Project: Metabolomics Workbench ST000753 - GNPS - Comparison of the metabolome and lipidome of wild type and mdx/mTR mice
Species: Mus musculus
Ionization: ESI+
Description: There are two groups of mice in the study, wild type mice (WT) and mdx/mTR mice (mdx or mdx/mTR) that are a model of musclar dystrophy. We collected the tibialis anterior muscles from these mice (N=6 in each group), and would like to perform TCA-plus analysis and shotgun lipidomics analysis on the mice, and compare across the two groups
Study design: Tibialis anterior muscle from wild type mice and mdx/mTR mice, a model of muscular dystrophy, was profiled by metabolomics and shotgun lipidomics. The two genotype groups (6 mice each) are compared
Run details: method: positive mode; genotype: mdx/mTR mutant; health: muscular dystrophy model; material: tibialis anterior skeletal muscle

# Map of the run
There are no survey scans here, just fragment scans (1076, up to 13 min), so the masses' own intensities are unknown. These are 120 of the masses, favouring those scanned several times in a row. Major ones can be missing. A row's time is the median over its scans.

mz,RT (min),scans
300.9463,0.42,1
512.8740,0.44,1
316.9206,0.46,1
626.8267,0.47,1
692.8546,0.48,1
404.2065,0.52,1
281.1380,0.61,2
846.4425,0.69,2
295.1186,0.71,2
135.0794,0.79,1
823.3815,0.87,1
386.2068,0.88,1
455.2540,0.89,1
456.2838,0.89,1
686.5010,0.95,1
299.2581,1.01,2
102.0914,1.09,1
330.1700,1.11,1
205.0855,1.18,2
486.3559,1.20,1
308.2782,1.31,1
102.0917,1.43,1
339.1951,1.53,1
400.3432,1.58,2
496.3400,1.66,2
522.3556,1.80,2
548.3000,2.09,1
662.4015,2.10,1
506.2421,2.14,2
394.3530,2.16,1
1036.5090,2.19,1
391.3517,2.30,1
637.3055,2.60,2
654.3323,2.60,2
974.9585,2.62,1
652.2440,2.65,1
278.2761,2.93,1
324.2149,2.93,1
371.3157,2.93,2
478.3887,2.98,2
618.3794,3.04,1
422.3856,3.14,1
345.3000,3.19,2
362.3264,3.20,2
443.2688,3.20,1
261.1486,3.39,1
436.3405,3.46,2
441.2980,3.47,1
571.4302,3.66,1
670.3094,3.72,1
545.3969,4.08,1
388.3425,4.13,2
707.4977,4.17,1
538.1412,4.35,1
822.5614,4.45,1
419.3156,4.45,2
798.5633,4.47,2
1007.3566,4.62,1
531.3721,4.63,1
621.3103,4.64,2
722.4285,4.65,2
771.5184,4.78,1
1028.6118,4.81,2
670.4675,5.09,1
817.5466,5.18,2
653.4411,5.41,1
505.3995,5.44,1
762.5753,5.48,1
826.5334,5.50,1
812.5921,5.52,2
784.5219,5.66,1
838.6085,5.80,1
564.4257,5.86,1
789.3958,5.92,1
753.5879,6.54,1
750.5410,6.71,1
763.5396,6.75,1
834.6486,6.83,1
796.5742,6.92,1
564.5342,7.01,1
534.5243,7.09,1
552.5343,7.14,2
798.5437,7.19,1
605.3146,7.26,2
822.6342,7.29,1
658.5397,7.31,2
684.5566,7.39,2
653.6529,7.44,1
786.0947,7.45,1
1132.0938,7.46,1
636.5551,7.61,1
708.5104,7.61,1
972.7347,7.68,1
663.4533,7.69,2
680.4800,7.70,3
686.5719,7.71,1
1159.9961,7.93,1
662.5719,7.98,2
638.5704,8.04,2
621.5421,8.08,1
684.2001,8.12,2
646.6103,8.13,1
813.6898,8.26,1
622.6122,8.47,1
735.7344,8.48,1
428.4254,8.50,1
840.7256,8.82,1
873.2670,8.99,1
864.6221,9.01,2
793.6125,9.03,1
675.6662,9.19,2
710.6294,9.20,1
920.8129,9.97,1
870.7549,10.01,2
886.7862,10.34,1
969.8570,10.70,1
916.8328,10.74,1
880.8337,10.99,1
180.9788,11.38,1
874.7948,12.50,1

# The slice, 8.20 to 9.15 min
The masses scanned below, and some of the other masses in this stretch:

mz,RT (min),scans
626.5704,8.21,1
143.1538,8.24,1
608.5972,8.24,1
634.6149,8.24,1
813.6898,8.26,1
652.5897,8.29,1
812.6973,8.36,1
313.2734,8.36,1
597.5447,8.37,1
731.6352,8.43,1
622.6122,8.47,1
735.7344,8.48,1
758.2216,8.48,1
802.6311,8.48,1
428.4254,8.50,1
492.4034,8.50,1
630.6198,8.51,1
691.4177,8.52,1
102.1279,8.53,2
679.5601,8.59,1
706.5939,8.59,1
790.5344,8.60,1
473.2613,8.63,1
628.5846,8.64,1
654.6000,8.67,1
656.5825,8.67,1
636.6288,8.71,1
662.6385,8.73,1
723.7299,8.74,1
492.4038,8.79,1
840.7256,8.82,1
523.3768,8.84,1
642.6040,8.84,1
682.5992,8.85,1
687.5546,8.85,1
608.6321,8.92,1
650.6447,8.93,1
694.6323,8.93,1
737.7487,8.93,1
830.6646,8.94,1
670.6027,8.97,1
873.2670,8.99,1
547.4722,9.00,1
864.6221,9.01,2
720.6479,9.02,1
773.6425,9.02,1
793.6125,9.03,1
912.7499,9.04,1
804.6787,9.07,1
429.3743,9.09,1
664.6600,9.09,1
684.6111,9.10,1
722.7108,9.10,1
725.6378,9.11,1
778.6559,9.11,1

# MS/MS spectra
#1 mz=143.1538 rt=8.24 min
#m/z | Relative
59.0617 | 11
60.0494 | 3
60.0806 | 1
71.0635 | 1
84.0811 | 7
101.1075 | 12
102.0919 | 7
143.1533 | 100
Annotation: Likely formula C8H18N2 ([M+H]+, ion C8H19N2+).

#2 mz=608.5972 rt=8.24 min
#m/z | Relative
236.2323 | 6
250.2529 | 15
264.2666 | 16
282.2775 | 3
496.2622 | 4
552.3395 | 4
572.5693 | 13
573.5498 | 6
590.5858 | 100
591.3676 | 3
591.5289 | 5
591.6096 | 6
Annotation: Tentatively the lipid Cer 39:1;O2 (C39H77NO3, [M+H]+). A better scan would help confirm this.
Assigned peaks: 590.5858: C39H76NO2+ (loss of H2O); 250.2529: C17H32N+

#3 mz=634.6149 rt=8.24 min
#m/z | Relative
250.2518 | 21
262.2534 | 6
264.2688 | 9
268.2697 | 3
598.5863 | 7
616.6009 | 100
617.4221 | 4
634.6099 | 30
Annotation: Likely formula C41H79NO3 ([M+H]+, ion C41H80NO3+).
Assigned peaks: 634.6099: C41H80NO3+ precursor; 616.6009: C41H78NO2+ (loss of H2O); 264.2688: C18H34N+; 262.2534: C18H32N+; 250.2518: C17H32N+

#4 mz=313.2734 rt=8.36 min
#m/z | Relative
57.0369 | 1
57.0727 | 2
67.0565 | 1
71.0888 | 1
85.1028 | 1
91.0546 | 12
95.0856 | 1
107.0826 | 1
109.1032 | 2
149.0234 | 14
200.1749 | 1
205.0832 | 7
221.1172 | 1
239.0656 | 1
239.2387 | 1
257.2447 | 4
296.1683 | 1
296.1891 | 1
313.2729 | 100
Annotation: Best ion formula, uncertain: C19H37O3+. Possibly formed in the source.

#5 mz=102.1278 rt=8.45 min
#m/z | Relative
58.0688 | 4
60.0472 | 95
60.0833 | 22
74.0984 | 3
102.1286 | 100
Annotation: Best ion formula, uncertain: C6H16N+. Some main peaks are unassigned, so the spectrum may be mixed.

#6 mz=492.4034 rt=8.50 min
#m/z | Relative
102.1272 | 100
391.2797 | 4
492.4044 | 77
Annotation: Best ion formula, uncertain: C30H54NO4+.

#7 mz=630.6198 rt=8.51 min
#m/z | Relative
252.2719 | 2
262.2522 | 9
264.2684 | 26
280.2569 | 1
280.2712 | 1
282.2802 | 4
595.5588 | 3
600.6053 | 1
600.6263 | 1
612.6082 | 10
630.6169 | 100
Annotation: The ion is C42H80NO2+. Class: Sphingolipids.
Assigned peaks: 630.6169: C42H80NO2+ precursor; 612.6082: C42H78NO+ (loss of H2O); 600.6053: C41H78NO+ (loss of CH2O); 282.2802: C18H36NO+; 264.2684: C18H34N+; 262.2522: C18H32N+

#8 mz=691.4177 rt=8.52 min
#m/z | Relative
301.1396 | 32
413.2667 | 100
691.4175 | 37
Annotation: Best ion formula, uncertain: C40H60NaO8+.
Assigned peaks: 691.4175: C40H60NaO8+ precursor; 301.1396: C16H22NaO4+

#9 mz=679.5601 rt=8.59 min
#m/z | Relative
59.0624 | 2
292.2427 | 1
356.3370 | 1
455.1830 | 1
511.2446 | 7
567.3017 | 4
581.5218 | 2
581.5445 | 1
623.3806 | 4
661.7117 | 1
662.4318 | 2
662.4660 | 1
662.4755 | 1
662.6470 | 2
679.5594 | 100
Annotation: Best ion formula, uncertain: C43H76NaO4+. This ion alone may not settle the call.

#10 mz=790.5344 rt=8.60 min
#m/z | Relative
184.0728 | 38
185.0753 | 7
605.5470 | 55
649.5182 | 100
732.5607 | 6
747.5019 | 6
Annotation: Best ion formula, uncertain: C45H77NO8P+. Class: Glycerophospholipids.
Assigned peaks: 649.5182: C43H69O4+; 605.5470: C39H73O4+; 184.0728: C5H15NO4P+

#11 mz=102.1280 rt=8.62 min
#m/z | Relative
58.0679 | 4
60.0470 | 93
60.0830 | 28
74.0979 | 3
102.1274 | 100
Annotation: Best ion formula, uncertain: C6H16N+.

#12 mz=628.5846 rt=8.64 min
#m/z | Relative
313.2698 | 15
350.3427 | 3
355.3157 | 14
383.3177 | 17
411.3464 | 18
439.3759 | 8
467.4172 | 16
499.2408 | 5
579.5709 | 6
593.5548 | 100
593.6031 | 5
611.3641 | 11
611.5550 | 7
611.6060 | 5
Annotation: Best ion formula, uncertain: C38H78NO5+.

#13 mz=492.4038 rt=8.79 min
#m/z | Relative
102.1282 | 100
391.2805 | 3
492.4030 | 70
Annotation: Best ion formula, uncertain: C30H54NO4+.

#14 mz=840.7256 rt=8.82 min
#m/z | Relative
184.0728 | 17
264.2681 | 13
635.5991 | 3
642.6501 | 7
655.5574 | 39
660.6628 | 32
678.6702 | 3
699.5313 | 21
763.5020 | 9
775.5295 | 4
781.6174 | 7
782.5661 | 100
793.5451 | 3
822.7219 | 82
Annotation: The ion is C50H98NO8+.

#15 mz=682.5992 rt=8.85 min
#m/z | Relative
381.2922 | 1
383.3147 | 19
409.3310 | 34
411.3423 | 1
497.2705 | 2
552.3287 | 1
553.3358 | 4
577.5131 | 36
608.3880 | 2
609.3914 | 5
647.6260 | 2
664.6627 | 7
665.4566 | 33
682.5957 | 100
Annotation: The ion is C41H80NO6+. A better scan would help confirm this.

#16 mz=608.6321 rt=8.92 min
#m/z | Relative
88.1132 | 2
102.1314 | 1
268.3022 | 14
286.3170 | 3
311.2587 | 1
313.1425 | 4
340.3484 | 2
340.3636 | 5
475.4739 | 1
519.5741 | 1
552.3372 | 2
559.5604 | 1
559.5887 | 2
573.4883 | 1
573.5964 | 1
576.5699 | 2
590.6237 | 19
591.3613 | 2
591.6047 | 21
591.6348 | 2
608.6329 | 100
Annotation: Best ion formula, uncertain: C40H82NO2+. A better scan would help confirm this.
Assigned peaks: 608.6329: C40H82NO2+ precursor; 591.6047: C40H79O2+ (loss of NH3); 590.6237: C40H80NO+ (loss of H2O); 573.5964: C40H77O+ (loss of H2O + NH3)

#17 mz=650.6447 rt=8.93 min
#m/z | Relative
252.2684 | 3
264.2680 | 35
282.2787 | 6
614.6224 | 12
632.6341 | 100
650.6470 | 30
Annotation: Cer 18:1;O2/24:0, C42H83NO3, [M+H]+; ceramide by its class-specific fragments.
Assigned peaks: 650.6470: C42H84NO3+ precursor; 632.6341: C42H82NO2+ (loss of H2O); 614.6224: C42H80NO+ (loss of 2 H2O); 282.2787: C18H36NO+; 264.2680: C18H34N+

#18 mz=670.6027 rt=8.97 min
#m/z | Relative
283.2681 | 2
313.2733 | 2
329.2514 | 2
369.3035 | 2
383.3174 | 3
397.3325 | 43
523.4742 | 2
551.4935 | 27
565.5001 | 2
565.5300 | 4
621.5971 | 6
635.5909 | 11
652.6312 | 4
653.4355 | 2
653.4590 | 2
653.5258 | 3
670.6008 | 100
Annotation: Best ion formula, uncertain: C40H80NO6+. Class: Glycerolipids. A better scan would help confirm this.
Assigned peaks: 670.6008: C40H80NO6+ precursor; 523.4742: C33H63O4+; 397.3325: C24H45O4+; 383.3174: C23H43O4+; 313.2733: C19H37O3+

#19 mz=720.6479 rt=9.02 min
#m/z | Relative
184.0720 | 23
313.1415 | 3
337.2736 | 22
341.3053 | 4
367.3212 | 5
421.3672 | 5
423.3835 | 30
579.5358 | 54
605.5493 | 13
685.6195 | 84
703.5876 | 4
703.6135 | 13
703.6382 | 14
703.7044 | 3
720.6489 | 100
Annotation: The ion is C45H86NO5+. Class: Glycerolipids.
Assigned peaks: 720.6489: C45H86NO5+ precursor; 605.5493: C39H73O4+; 579.5358: C37H71O4+; 423.3835: C27H51O3+; 421.3672: C27H49O3+; 367.3212: C23H43O3+; 341.3053: C21H41O3+; 337.2736: C21H37O3+

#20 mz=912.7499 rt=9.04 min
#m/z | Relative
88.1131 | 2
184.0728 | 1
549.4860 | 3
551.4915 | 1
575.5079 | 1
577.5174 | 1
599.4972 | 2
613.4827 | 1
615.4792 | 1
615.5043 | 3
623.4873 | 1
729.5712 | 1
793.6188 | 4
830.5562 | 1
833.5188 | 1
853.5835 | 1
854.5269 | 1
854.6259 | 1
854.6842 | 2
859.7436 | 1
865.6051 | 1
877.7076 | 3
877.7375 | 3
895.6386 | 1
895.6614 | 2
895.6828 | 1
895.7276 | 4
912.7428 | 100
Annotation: Best ion formula, uncertain: C57H100NO7+. The selected precursor is its M+2 isotope peak.

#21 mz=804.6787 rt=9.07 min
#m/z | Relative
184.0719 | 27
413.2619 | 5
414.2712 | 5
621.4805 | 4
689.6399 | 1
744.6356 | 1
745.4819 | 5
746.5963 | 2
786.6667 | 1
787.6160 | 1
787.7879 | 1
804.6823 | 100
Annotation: Best ion formula, uncertain: C46H95NO7P+. Class: Glycerophospholipids.
Assigned peaks: 804.6823: C46H95NO7P+ precursor

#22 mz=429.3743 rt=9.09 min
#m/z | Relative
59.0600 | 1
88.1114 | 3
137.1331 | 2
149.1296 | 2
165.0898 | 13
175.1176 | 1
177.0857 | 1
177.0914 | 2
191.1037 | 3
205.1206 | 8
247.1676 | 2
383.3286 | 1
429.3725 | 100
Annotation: Fragments with one fitting formula: 137.1331 C10H17+, 88.1114 C5H14N+, 59.0600 C2H7N2+.

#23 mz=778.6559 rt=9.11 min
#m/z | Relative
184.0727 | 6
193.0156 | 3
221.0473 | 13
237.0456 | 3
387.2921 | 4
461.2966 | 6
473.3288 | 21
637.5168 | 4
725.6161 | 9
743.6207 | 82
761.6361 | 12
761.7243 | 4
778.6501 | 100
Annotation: Best ion formula, uncertain: C47H88NO7+. This spectrum alone may not be enough to confirm it.
Assigned peaks: 778.6501: C47H88NO7+ precursor; 743.6207: C47H83O6+ (loss of H2O + NH3)

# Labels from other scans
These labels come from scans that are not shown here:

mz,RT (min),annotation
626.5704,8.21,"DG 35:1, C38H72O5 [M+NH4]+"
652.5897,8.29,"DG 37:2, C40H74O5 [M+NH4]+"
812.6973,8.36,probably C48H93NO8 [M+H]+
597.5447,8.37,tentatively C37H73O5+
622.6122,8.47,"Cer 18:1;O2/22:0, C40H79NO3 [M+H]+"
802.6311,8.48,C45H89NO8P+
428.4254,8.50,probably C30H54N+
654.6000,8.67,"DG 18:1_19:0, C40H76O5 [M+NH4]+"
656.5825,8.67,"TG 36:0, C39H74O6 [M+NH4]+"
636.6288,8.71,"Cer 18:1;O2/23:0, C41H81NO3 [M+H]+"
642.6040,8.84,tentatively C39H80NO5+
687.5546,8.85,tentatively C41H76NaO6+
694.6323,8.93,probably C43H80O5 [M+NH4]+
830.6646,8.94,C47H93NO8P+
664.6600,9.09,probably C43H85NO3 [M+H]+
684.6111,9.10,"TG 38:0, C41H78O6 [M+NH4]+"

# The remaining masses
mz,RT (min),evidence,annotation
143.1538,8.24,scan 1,probably C8H18N2 [M+H]+
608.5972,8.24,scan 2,"tentatively Cer 39:1;O2, C39H77NO3 [M+H]+"
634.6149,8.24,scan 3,probably C41H79NO3 [M+H]+
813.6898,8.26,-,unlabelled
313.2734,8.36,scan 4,tentatively C19H37O3+
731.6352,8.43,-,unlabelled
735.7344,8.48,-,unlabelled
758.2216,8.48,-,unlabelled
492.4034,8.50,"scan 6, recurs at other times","tentatively C30H54NO4+ (perhaps background, or a peak's tail)"
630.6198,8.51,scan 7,C42H80NO2+
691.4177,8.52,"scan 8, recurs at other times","tentatively C40H60NaO8+ (perhaps background, or a peak's tail)"
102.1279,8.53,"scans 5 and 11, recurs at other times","tentatively C6H16N+ (the spectrum may be mixed) (perhaps background, or a peak's tail)"
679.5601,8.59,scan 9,tentatively C43H76NaO4+
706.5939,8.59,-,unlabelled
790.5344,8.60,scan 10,tentatively C45H77NO8P+
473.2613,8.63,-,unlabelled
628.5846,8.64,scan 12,tentatively C38H78NO5+
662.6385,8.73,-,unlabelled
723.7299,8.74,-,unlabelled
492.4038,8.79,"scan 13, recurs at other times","tentatively C30H54NO4+ (perhaps background, or a peak's tail)"
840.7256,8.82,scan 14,probably C50H98NO8+
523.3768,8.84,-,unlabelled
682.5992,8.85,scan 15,probably C41H80NO6+
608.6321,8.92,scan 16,tentatively C40H82NO2+
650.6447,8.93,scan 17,"Cer 18:1;O2/24:0, C42H83NO3 [M+H]+"
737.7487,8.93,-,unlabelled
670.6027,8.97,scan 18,tentatively C40H80NO6+
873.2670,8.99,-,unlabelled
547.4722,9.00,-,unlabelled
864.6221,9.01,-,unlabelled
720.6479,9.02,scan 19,C45H86NO5+
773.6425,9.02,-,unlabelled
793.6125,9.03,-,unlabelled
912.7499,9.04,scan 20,perhaps an isotope peak of C57H100NO7+
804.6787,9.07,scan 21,tentatively C46H95NO7P+
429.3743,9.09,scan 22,unlabelled
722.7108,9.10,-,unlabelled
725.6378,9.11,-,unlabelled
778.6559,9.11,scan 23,tentatively C47H88NO7+